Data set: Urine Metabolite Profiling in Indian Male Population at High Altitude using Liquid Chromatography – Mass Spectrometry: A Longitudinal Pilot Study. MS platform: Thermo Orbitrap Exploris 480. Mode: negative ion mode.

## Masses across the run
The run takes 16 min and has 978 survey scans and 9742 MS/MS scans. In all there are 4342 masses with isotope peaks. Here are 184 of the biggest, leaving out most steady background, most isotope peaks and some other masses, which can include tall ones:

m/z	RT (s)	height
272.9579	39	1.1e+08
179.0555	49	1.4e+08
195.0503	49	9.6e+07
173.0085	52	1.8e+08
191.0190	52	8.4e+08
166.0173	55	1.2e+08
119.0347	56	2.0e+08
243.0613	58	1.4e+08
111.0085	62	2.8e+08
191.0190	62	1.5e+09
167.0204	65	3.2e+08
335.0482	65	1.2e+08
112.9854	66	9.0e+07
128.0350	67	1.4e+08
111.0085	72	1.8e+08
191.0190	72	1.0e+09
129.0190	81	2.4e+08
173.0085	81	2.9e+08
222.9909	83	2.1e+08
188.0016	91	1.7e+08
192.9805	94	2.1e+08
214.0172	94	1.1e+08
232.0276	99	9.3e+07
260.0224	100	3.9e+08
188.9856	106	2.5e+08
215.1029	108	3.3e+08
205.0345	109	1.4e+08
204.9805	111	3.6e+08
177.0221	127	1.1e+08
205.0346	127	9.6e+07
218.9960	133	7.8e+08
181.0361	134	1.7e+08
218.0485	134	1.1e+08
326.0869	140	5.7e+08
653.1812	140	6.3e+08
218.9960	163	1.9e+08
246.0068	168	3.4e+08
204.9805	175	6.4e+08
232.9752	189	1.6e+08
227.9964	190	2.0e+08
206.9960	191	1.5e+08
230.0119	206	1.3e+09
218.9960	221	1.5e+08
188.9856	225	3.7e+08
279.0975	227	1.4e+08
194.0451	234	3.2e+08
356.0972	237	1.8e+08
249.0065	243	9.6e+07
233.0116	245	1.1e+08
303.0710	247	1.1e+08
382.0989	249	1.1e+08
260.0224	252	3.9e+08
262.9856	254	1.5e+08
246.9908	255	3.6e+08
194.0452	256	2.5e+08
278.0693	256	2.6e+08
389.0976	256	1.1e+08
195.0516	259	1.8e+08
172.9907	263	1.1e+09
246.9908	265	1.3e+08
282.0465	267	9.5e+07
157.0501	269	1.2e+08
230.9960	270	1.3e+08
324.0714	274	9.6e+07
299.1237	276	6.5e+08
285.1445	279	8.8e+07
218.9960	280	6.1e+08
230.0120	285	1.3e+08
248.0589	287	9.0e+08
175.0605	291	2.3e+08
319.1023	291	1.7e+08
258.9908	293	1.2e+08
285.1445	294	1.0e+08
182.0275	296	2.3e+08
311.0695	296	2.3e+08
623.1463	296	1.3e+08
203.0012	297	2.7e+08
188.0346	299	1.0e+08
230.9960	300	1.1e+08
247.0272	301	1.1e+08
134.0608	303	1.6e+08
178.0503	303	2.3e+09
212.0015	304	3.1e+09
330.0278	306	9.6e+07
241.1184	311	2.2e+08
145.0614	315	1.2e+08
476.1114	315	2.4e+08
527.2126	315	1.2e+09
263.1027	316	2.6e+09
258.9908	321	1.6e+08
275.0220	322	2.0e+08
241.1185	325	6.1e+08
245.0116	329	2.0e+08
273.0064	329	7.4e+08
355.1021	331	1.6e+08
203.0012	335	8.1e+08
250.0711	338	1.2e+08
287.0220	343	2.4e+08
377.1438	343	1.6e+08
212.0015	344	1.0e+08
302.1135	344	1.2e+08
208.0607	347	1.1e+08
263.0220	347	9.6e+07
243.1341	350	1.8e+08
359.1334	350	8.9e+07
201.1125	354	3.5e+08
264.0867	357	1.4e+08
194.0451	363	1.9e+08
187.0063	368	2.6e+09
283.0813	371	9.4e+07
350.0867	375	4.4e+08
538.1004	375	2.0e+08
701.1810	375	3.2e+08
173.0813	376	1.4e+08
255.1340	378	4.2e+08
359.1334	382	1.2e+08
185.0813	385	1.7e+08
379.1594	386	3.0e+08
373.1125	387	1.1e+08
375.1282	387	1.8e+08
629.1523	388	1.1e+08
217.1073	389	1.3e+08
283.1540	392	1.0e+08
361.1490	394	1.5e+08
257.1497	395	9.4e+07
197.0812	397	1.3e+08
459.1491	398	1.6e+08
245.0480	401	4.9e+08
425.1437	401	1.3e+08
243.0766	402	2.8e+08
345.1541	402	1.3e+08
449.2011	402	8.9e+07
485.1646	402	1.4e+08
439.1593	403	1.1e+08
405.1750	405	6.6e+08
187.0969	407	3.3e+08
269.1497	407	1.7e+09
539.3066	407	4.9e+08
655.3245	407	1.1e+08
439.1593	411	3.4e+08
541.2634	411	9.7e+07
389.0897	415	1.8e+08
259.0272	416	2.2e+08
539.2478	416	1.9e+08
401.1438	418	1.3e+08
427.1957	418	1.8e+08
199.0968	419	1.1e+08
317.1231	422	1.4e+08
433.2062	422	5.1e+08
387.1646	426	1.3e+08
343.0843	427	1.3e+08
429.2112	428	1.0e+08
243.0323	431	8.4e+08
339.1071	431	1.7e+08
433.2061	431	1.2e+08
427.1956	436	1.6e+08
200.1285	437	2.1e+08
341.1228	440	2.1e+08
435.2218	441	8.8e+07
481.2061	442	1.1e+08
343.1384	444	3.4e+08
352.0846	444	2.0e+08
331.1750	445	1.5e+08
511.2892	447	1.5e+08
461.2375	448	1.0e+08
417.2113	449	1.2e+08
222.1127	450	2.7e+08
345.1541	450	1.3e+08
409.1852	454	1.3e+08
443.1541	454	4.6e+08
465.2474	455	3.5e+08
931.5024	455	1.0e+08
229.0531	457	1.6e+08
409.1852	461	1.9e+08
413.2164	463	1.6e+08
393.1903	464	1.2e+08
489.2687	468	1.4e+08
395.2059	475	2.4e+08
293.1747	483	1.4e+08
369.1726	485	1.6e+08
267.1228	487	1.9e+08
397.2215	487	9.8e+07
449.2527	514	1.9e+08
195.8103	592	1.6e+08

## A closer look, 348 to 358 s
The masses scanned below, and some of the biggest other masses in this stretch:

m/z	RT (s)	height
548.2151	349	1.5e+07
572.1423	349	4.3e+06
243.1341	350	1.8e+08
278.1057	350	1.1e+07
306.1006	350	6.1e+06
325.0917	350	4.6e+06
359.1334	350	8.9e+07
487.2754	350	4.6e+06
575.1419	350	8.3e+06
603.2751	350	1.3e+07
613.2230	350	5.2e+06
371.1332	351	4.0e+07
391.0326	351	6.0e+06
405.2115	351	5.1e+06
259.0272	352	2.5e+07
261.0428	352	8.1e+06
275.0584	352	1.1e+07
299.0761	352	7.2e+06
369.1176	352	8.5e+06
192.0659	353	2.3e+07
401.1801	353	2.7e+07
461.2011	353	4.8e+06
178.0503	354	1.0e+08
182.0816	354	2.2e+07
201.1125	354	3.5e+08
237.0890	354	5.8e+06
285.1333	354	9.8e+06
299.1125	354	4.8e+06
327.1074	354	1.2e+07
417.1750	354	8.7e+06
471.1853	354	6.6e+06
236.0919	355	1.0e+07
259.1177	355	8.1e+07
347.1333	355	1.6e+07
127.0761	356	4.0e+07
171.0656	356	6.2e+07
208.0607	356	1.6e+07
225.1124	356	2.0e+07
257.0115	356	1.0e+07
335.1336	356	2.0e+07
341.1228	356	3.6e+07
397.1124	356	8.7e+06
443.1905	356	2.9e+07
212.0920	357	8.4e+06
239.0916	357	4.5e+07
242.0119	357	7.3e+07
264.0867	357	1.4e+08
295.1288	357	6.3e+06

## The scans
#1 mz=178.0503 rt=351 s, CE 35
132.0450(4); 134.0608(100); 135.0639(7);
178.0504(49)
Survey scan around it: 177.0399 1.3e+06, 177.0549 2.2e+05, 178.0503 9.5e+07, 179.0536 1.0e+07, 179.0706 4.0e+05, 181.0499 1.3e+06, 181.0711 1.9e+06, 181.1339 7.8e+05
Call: Ion formula C9H8NO3-; adduct and structure open.
Peak formulas, by exact mass: 178.0504 C9H8NO3- precursor | 134.0608 C8H8NO- loss of CO2 | 132.0450 C8H6NO- loss of CH2O2

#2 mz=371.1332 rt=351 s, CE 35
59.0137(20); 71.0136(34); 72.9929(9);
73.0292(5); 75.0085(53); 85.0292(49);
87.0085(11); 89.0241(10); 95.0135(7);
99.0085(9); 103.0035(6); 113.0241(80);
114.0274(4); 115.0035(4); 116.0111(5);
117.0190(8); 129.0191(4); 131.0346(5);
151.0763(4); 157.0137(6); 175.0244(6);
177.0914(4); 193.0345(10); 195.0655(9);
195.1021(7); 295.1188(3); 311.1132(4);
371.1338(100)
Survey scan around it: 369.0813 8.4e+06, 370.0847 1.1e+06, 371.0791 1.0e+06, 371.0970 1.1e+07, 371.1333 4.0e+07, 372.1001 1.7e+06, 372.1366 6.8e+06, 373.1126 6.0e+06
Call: Level 3: related to the [M-H]- ion of P-cresol glucuronide, Cc1ccc(OC2OC(C(=O)O)C(O)C(O)C2O)cc1, with +C4H8O2 (+88.0524 Da). (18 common, 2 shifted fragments) So [M-H]- of C17H24O9. The formula is firmer than the structure.
Peak formulas, by exact mass: 371.1338 C17H23O9- precursor | 195.1021 C11H15O3- | 175.0244 C6H7O6- | 157.0137 C6H5O5- | 129.0191 C5H5O4- | 117.0190 C4H5O4- | 115.0035 C4H3O4- | 113.0241 C5H5O3- | 103.0035 C3H3O4- | 99.0085 C4H3O3- | 95.0135 C5H3O2- | 89.0241 C3H5O3- | 87.0085 C3H3O3- | 85.0292 C4H5O2- | 75.0085 C2H3O3- | 73.0292 C3H5O2- | 72.9929 C2HO3- | 71.0136 C3H3O2- | 59.0137 C2H3O2-

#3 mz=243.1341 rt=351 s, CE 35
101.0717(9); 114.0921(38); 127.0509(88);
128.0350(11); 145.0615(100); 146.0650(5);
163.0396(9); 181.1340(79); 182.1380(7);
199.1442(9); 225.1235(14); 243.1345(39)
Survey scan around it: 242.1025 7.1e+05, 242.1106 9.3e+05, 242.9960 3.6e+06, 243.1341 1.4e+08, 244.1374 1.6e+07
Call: [M-H]- of C11H20N2O4; a weak lead is isocaproylglutamine, CC(C)CCC(=O)NC(CCC(N)=O)C(=O)O or something close to it. Class: Carboxylic acids and derivatives.
Peak formulas, by exact mass: 243.1345 C11H19N2O4- precursor | 225.1235 C11H17N2O3- loss of H2O | 199.1442 C10H19N2O2- loss of CO2 | 181.1340 C10H17N2O- loss of CH2O3 | 145.0615 C5H9N2O3- loss of C6H10O | 128.0350 C5H6NO3- | 127.0509 C5H7N2O2- | 114.0921 C6H12NO- | 101.0717 C4H9N2O-

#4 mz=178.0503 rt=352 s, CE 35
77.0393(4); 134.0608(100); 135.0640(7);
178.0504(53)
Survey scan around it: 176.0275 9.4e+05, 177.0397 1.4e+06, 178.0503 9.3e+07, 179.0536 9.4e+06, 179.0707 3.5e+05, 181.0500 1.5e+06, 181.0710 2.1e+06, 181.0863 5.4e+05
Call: Ion formula C9H8NO3-; adduct and structure open.
Peak formulas, by exact mass: 178.0504 C9H8NO3- precursor | 134.0608 C8H8NO- loss of CO2 | 77.0393 C6H5-

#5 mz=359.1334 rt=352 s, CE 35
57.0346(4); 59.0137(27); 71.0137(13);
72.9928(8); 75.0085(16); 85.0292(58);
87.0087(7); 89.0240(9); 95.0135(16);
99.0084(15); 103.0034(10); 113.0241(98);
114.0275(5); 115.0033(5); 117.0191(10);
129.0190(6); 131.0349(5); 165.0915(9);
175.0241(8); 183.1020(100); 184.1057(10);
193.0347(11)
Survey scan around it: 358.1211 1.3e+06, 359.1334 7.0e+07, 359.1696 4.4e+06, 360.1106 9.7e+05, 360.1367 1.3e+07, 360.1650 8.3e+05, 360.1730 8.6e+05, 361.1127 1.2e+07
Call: Likely formula C16H24O9 ([M-H]-, ion C16H23O9-).
Peak formulas, by exact mass: 193.0347 C6H9O7- | 183.1020 C10H15O3- | 175.0241 C6H7O6- | 165.0915 C10H13O2- | 131.0349 C5H7O4- | 129.0190 C5H5O4- | 117.0191 C4H5O4- | 115.0033 C4H3O4- | 113.0241 C5H5O3- | 103.0034 C3H3O4- | 99.0084 C4H3O3- | 95.0135 C5H3O2- | 89.0240 C3H5O3- | 87.0087 C3H3O3- | 85.0292 C4H5O2- | 75.0085 C2H3O3- | 72.9928 C2HO3- | 71.0137 C3H3O2- | 59.0137 C2H3O2- | 57.0346 C3H5O-
Ranked candidates for C16H24O9 [M-H]-: CC(=CC1C(C(=O)OC2OC(C(=O)O)C(O)C(O)C2O)C1(C)C)CO: 0.12 | none of these: 0.88

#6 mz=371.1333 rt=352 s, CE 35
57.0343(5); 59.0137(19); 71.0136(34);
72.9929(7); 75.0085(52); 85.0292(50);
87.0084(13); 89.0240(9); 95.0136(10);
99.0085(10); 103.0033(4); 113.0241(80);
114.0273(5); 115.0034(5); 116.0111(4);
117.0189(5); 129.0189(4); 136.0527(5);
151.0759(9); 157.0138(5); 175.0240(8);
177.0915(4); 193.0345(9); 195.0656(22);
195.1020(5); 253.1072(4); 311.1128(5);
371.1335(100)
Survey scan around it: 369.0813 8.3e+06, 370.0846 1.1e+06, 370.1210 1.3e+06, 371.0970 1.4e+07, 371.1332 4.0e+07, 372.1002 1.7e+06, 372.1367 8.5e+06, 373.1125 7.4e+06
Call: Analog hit: P-cresol glucuronide | Cc1ccc(OC2OC(C(=O)O)C(O)C(O)C2O)cc1 | [M-H]- | delta +88.0524 | +C4H8O2. (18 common, 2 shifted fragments) That gives C17H24O9 ([M-H]-). The scaffold is a hypothesis.
Peak formulas, by exact mass: 371.1335 C17H23O9- precursor | 195.1020 C11H15O3- | 175.0240 C6H7O6- | 157.0138 C6H5O5- | 129.0189 C5H5O4- | 117.0189 C4H5O4- | 115.0034 C4H3O4- | 113.0241 C5H5O3- | 103.0033 C3H3O4- | 99.0085 C4H3O3- | 95.0136 C5H3O2- | 89.0240 C3H5O3- | 87.0084 C3H3O3- | 85.0292 C4H5O2- | 75.0085 C2H3O3- | 72.9929 C2HO3- | 71.0136 C3H3O2- | 59.0137 C2H3O2- | 57.0343 C3H5O-

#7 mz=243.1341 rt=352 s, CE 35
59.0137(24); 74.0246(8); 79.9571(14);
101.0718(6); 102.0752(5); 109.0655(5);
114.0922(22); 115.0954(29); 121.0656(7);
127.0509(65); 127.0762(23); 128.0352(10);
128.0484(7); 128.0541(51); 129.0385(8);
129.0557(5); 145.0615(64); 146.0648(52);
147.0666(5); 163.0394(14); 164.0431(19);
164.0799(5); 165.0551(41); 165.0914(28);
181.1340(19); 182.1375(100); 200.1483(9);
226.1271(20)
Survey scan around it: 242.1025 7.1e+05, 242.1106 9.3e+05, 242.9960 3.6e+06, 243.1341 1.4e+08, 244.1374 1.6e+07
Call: Ion formula C11H19N2O4-; adduct and structure open. Much of the strong signal is not assigned to this ion.

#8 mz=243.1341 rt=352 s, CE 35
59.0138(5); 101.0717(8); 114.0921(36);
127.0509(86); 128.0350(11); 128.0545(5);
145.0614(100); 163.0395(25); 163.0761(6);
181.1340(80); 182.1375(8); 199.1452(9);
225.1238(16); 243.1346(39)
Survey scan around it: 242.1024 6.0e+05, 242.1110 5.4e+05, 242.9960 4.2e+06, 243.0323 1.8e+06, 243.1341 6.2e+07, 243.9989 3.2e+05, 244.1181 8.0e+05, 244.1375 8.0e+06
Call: [M-H]- of C11H20N2O4; a weak lead is isocaproylglutamine, CC(C)CCC(=O)NC(CCC(N)=O)C(=O)O or something close to it. Class: Carboxylic acids and derivatives.
Peak formulas, by exact mass: 243.1346 C11H19N2O4- precursor | 225.1238 C11H17N2O3- loss of H2O | 199.1452 C10H19N2O2- loss of CO2 | 181.1340 C10H17N2O- loss of CH2O3 | 163.0761 C10H11O2- | 145.0614 C5H9N2O3- loss of C6H10O | 128.0350 C5H6NO3- | 127.0509 C5H7N2O2- | 114.0921 C6H12NO- | 101.0717 C4H9N2O- | 59.0138 C2H3O2-

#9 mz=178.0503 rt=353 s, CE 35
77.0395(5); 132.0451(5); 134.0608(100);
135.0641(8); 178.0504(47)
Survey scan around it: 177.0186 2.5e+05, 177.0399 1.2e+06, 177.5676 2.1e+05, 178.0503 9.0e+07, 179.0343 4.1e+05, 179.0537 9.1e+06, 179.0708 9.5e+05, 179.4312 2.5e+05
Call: Ion formula C9H8NO3-; adduct and structure open.
Peak formulas, by exact mass: 178.0504 C9H8NO3- precursor | 134.0608 C8H8NO- loss of CO2 | 132.0451 C8H6NO- loss of CH2O2 | 77.0395 C6H5-

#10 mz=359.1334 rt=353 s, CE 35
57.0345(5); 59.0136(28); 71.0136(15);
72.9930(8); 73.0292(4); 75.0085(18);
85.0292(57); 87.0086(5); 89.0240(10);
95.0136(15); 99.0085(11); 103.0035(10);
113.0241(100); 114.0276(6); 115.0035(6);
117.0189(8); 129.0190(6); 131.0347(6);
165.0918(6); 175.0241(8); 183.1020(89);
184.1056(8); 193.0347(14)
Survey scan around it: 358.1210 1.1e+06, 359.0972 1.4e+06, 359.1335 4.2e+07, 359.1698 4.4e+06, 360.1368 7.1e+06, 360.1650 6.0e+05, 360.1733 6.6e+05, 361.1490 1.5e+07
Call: Likely formula C16H24O9 ([M-H]-, ion C16H23O9-).
Peak formulas, by exact mass: 193.0347 C6H9O7- | 183.1020 C10H15O3- | 175.0241 C6H7O6- | 165.0918 C10H13O2- | 131.0347 C5H7O4- | 129.0190 C5H5O4- | 117.0189 C4H5O4- | 115.0035 C4H3O4- | 113.0241 C5H5O3- | 103.0035 C3H3O4- | 99.0085 C4H3O3- | 95.0136 C5H3O2- | 89.0240 C3H5O3- | 87.0086 C3H3O3- | 85.0292 C4H5O2- | 75.0085 C2H3O3- | 73.0292 C3H5O2- | 72.9930 C2HO3- | 71.0136 C3H3O2- | 59.0136 C2H3O2- | 57.0345 C3H5O-
Ranked candidates for C16H24O9 [M-H]-: CC(=CC1C(C(=O)OC2OC(C(=O)O)C(O)C(O)C2O)C1(C)C)CO: 0.12 | none of these: 0.88

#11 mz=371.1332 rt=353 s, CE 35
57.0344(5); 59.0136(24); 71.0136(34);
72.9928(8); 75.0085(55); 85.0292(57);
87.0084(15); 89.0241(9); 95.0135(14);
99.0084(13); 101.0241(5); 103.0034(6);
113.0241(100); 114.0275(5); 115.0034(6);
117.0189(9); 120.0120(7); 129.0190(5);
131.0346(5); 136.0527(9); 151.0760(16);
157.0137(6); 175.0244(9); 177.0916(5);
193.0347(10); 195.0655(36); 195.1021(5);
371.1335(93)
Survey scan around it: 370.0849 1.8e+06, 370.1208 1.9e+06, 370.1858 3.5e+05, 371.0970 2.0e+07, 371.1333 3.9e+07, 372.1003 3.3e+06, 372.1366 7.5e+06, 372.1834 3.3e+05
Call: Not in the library, but it fragments like P-cresol glucuronide (Cc1ccc(OC2OC(C(=O)O)C(O)C(O)C2O)cc1) offset by +88.0524 = +C4H8O2. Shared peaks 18, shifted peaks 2. That gives C17H24O9 ([M-H]-). The scaffold is a hypothesis.
Peak formulas, by exact mass: 371.1335 C17H23O9- precursor | 195.1021 C11H15O3- | 175.0244 C6H7O6- | 157.0137 C6H5O5- | 129.0190 C5H5O4- | 117.0189 C4H5O4- | 115.0034 C4H3O4- | 113.0241 C5H5O3- | 103.0034 C3H3O4- | 99.0084 C4H3O3- | 95.0135 C5H3O2- | 89.0241 C3H5O3- | 87.0084 C3H3O3- | 85.0292 C4H5O2- | 75.0085 C2H3O3- | 72.9928 C2HO3- | 71.0136 C3H3O2- | 59.0136 C2H3O2- | 57.0344 C3H5O-

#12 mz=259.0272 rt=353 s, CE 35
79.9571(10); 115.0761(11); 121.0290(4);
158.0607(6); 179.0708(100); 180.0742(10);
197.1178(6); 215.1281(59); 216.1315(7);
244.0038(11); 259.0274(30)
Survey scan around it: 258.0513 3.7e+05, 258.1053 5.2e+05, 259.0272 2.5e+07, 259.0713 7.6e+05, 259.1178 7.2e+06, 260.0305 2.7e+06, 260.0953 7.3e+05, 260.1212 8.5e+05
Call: Likely formula C10H12O6S ([M-H]-, ion C10H11O6S-).
Peak formulas, by exact mass: 259.0274 C10H11O6S- precursor | 244.0038 C9H8O6S-• | 179.0708 C10H11O3- loss of SO3 | 121.0290 C7H5O2-

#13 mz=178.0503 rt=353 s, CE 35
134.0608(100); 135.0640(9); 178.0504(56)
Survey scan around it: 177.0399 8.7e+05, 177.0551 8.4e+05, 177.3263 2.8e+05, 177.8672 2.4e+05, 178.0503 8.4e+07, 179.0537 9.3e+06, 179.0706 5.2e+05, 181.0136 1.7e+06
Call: Ion formula C9H8NO3-; adduct and structure open.
Peak formulas, by exact mass: 178.0504 C9H8NO3- precursor | 134.0608 C8H8NO- loss of CO2

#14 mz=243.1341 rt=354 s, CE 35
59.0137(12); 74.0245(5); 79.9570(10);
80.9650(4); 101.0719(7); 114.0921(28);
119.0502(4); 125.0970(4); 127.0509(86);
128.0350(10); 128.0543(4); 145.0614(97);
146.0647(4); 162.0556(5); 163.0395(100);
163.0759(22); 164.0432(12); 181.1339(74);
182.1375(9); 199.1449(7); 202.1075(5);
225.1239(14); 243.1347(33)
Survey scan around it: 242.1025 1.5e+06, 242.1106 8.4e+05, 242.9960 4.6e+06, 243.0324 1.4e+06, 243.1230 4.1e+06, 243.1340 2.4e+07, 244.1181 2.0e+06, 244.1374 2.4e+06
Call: Ion formula C11H19N2O4-; adduct and structure open. Class: Carboxylic acids and derivatives.
Peak formulas, by exact mass: 243.1347 C11H19N2O4- precursor | 225.1239 C11H17N2O3- loss of H2O | 202.1075 C9H16NO4- loss of C2H3N | 199.1449 C10H19N2O2- loss of CO2 | 181.1339 C10H17N2O- loss of CH2O3 | 163.0759 C10H11O2- | 162.0556 C9H8NO2- | 145.0614 C5H9N2O3- loss of C6H10O | 128.0350 C5H6NO3- | 127.0509 C5H7N2O2- | 125.0970 C8H13O- | 119.0502 C8H7O- | 114.0921 C6H12NO- | 101.0719 C4H9N2O- | 74.0245 C2H4NO2- | 59.0137 C2H3O2-

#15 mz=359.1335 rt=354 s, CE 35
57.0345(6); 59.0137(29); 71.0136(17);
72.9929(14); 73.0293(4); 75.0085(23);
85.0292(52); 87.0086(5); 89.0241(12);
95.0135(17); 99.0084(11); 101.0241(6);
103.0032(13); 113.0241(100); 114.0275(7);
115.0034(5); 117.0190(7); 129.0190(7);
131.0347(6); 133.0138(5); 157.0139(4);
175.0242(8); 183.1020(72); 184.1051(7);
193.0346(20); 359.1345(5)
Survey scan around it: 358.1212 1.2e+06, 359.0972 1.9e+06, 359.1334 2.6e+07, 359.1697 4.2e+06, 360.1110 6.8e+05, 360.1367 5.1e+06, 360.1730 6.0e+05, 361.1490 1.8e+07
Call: Likely formula C16H24O9 ([M-H]-, ion C16H23O9-).
Peak formulas, by exact mass: 359.1345 C16H23O9- precursor | 193.0346 C6H9O7- | 183.1020 C10H15O3- | 175.0242 C6H7O6- | 157.0139 C6H5O5- | 133.0138 C4H5O5- | 131.0347 C5H7O4- | 129.0190 C5H5O4- | 117.0190 C4H5O4- | 115.0034 C4H3O4- | 113.0241 C5H5O3- | 103.0032 C3H3O4- | 101.0241 C4H5O3- | 99.0084 C4H3O3- | 95.0135 C5H3O2- | 89.0241 C3H5O3- | 87.0086 C3H3O3- | 85.0292 C4H5O2- | 75.0085 C2H3O3- | 73.0293 C3H5O2- | 72.9929 C2HO3- | 71.0136 C3H3O2- | 59.0137 C2H3O2- | 57.0345 C3H5O-
Ranked candidates for C16H24O9 [M-H]-: CC(=CC1C(C(=O)OC2OC(C(=O)O)C(O)C(O)C2O)C1(C)C)CO: 0.12 | none of these: 0.88

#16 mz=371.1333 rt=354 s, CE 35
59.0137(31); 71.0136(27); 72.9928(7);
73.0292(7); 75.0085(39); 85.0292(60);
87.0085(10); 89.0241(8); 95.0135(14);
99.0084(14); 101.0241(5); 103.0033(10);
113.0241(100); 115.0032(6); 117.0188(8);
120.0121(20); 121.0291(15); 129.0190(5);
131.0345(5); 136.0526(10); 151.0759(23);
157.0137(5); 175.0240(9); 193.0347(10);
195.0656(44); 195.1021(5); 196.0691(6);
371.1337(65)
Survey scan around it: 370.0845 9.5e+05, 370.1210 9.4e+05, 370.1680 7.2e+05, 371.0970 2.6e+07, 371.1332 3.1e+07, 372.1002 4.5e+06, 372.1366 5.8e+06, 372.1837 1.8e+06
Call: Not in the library, but it fragments like P-cresol glucuronide (Cc1ccc(OC2OC(C(=O)O)C(O)C(O)C2O)cc1) offset by +88.0524 = +C4H8O2. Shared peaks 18, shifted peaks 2. That gives C17H24O9 ([M-H]-). Treat the relationship as a lead only.
Peak formulas, by exact mass: 371.1337 C17H23O9- precursor | 195.1021 C11H15O3- | 175.0240 C6H7O6- | 157.0137 C6H5O5- | 129.0190 C5H5O4- | 117.0188 C4H5O4- | 115.0032 C4H3O4- | 113.0241 C5H5O3- | 103.0033 C3H3O4- | 99.0084 C4H3O3- | 95.0135 C5H3O2- | 89.0241 C3H5O3- | 87.0085 C3H3O3- | 85.0292 C4H5O2- | 75.0085 C2H3O3- | 73.0292 C3H5O2- | 72.9928 C2HO3- | 71.0136 C3H3O2- | 59.0137 C2H3O2-

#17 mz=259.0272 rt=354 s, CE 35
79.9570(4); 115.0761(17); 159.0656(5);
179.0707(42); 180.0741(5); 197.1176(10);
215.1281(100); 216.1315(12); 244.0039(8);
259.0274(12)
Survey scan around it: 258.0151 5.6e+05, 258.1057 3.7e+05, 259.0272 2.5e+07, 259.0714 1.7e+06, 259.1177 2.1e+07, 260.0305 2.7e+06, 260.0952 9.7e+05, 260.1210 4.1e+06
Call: Likely formula C10H12O6S ([M-H]-, ion C10H11O6S-). Much of the strong signal is not assigned to this ion.

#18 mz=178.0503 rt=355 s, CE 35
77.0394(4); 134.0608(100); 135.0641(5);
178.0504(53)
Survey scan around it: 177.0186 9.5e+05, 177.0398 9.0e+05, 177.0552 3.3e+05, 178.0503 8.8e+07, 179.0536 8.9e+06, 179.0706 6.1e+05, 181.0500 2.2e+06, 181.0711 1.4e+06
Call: Ion formula C9H8NO3-; adduct and structure open.
Peak formulas, by exact mass: 178.0504 C9H8NO3- precursor | 134.0608 C8H8NO- loss of CO2 | 77.0394 C6H5-

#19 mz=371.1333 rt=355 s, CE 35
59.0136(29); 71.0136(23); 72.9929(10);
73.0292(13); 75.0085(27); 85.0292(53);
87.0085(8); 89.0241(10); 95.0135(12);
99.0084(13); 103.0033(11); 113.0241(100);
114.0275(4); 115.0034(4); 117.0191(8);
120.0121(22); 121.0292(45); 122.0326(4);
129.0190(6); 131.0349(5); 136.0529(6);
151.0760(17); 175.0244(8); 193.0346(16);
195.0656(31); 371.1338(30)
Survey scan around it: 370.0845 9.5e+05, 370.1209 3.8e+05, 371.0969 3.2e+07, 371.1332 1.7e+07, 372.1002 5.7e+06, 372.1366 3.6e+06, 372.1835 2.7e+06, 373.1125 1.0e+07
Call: Likely formula C17H24O9 ([M-H]-, ion C17H23O9-).
Peak formulas, by exact mass: 371.1338 C17H23O9- precursor | 195.0656 C10H11O4- | 193.0346 C6H9O7- | 175.0244 C6H7O6- | 151.0760 C9H11O2- | 131.0349 C5H7O4- | 129.0190 C5H5O4- | 121.0292 C7H5O2- | 117.0191 C4H5O4- | 115.0034 C4H3O4- | 113.0241 C5H5O3- | 103.0033 C3H3O4- | 99.0084 C4H3O3- | 95.0135 C5H3O2- | 89.0241 C3H5O3- | 87.0085 C3H3O3- | 85.0292 C4H5O2- | 75.0085 C2H3O3- | 73.0292 C3H5O2- | 72.9929 C2HO3- | 71.0136 C3H3O2- | 59.0136 C2H3O2-

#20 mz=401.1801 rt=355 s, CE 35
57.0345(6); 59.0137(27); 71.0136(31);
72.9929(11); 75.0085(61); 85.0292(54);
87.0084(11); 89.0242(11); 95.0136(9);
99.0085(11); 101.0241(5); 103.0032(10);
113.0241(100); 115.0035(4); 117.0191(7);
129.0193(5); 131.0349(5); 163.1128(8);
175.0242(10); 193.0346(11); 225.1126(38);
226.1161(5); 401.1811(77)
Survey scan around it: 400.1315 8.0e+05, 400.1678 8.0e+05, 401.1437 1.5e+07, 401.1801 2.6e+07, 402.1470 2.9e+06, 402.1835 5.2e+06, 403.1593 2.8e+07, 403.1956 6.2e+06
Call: Likely formula C19H30O9 ([M-H]-, ion C19H29O9-).
Peak formulas, by exact mass: 401.1811 C19H29O9- precursor | 225.1126 C12H17O4- | 193.0346 C6H9O7- | 175.0242 C6H7O6- | 163.1128 C11H15O- | 131.0349 C5H7O4- | 129.0193 C5H5O4- | 117.0191 C4H5O4- | 115.0035 C4H3O4- | 113.0241 C5H5O3- | 103.0032 C3H3O4- | 101.0241 C4H5O3- | 99.0085 C4H3O3- | 95.0136 C5H3O2- | 89.0242 C3H5O3- | 87.0084 C3H3O3- | 85.0292 C4H5O2- | 75.0085 C2H3O3- | 72.9929 C2HO3- | 71.0136 C3H3O2- | 59.0137 C2H3O2- | 57.0345 C3H5O-

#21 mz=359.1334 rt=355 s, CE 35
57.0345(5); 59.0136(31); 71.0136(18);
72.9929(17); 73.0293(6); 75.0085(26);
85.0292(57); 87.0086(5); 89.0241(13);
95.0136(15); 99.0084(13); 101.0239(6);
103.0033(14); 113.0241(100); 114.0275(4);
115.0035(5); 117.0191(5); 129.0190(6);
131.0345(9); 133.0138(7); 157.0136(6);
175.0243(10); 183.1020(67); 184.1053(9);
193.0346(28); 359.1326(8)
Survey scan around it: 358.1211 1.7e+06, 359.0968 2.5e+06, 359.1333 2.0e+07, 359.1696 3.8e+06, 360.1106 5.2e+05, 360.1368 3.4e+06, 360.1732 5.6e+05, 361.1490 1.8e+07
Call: Likely formula C16H24O9 ([M-H]-, ion C16H23O9-).
Peak formulas, by exact mass: 359.1326 C16H23O9- precursor | 193.0346 C6H9O7- | 183.1020 C10H15O3- | 175.0243 C6H7O6- | 157.0136 C6H5O5- | 133.0138 C4H5O5- | 131.0345 C5H7O4- | 129.0190 C5H5O4- | 117.0191 C4H5O4- | 115.0035 C4H3O4- | 113.0241 C5H5O3- | 103.0033 C3H3O4- | 101.0239 C4H5O3- | 99.0084 C4H3O3- | 95.0136 C5H3O2- | 89.0241 C3H5O3- | 87.0086 C3H3O3- | 85.0292 C4H5O2- | 75.0085 C2H3O3- | 73.0293 C3H5O2- | 72.9929 C2HO3- | 71.0136 C3H3O2- | 59.0136 C2H3O2- | 57.0345 C3H5O-
Ranked candidates for C16H24O9 [M-H]-: CC(=CC1C(C(=O)OC2OC(C(=O)O)C(O)C(O)C2O)C1(C)C)CO: 0.12 | none of these: 0.88

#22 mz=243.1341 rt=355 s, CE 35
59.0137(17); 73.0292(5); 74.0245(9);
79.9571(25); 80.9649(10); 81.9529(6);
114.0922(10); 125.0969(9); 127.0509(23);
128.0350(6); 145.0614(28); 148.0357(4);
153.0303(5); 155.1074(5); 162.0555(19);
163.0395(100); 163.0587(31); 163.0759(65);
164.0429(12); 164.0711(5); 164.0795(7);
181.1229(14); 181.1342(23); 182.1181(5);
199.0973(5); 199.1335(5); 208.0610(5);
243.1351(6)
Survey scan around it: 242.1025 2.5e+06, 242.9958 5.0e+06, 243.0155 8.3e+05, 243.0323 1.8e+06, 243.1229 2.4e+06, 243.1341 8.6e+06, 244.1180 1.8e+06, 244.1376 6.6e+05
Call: Ion formula C11H19N2O4-; adduct and structure open. The spectrum may be mixed.

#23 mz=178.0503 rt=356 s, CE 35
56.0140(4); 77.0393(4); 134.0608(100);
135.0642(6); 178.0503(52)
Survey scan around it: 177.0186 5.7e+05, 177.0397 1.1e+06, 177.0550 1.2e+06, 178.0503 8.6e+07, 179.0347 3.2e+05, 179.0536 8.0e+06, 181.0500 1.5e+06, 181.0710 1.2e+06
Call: Ion formula C9H8NO3-; adduct and structure open.
Peak formulas, by exact mass: 178.0503 C9H8NO3- precursor | 134.0608 C8H8NO- loss of CO2 | 77.0393 C6H5- | 56.0140 C2H2NO-

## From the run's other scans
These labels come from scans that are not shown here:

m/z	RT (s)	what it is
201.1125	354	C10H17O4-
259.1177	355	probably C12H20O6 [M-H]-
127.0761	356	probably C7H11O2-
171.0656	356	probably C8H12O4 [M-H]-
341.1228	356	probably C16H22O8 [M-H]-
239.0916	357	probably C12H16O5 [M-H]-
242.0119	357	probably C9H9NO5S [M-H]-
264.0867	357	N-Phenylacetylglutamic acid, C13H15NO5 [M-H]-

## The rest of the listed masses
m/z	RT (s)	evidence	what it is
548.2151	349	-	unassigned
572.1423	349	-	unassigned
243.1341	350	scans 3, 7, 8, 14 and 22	tentatively isocaproylglutamine or an isomer, C11H20N2O4 [M-H]-
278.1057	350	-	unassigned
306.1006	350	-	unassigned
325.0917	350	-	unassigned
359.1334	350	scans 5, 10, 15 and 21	probably C16H24O9 [M-H]-
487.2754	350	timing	probably [2M-H]- of the molecule that gives 243.1341 (tentatively isocaproylglutamine or an isomer)
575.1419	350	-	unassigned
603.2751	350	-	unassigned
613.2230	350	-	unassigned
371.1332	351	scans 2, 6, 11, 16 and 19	probably C17H24O9 [M-H]-
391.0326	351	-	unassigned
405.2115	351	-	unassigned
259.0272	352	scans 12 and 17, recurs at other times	probably C10H12O6S [M-H]- (perhaps background, or a peak's tail)
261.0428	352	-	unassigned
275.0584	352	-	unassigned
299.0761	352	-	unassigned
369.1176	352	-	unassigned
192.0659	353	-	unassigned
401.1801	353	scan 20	probably C19H30O9 [M-H]-
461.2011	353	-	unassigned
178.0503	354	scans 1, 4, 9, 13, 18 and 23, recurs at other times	C9H8NO3- (perhaps background, or a peak's tail)
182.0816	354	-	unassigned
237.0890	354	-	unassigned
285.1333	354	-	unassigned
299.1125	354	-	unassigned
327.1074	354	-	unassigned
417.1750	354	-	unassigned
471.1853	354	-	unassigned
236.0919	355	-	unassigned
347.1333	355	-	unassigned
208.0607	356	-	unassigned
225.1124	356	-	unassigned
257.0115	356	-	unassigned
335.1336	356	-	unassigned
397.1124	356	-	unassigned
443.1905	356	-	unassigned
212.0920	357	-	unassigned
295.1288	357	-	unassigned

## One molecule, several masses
- At 350 s, 2 masses probably come from one molecule, tentatively isocaproylglutamine or an isomer (C11H20N2O4): 243.1341 [M-H]- and 487.2754 [2M-H]-.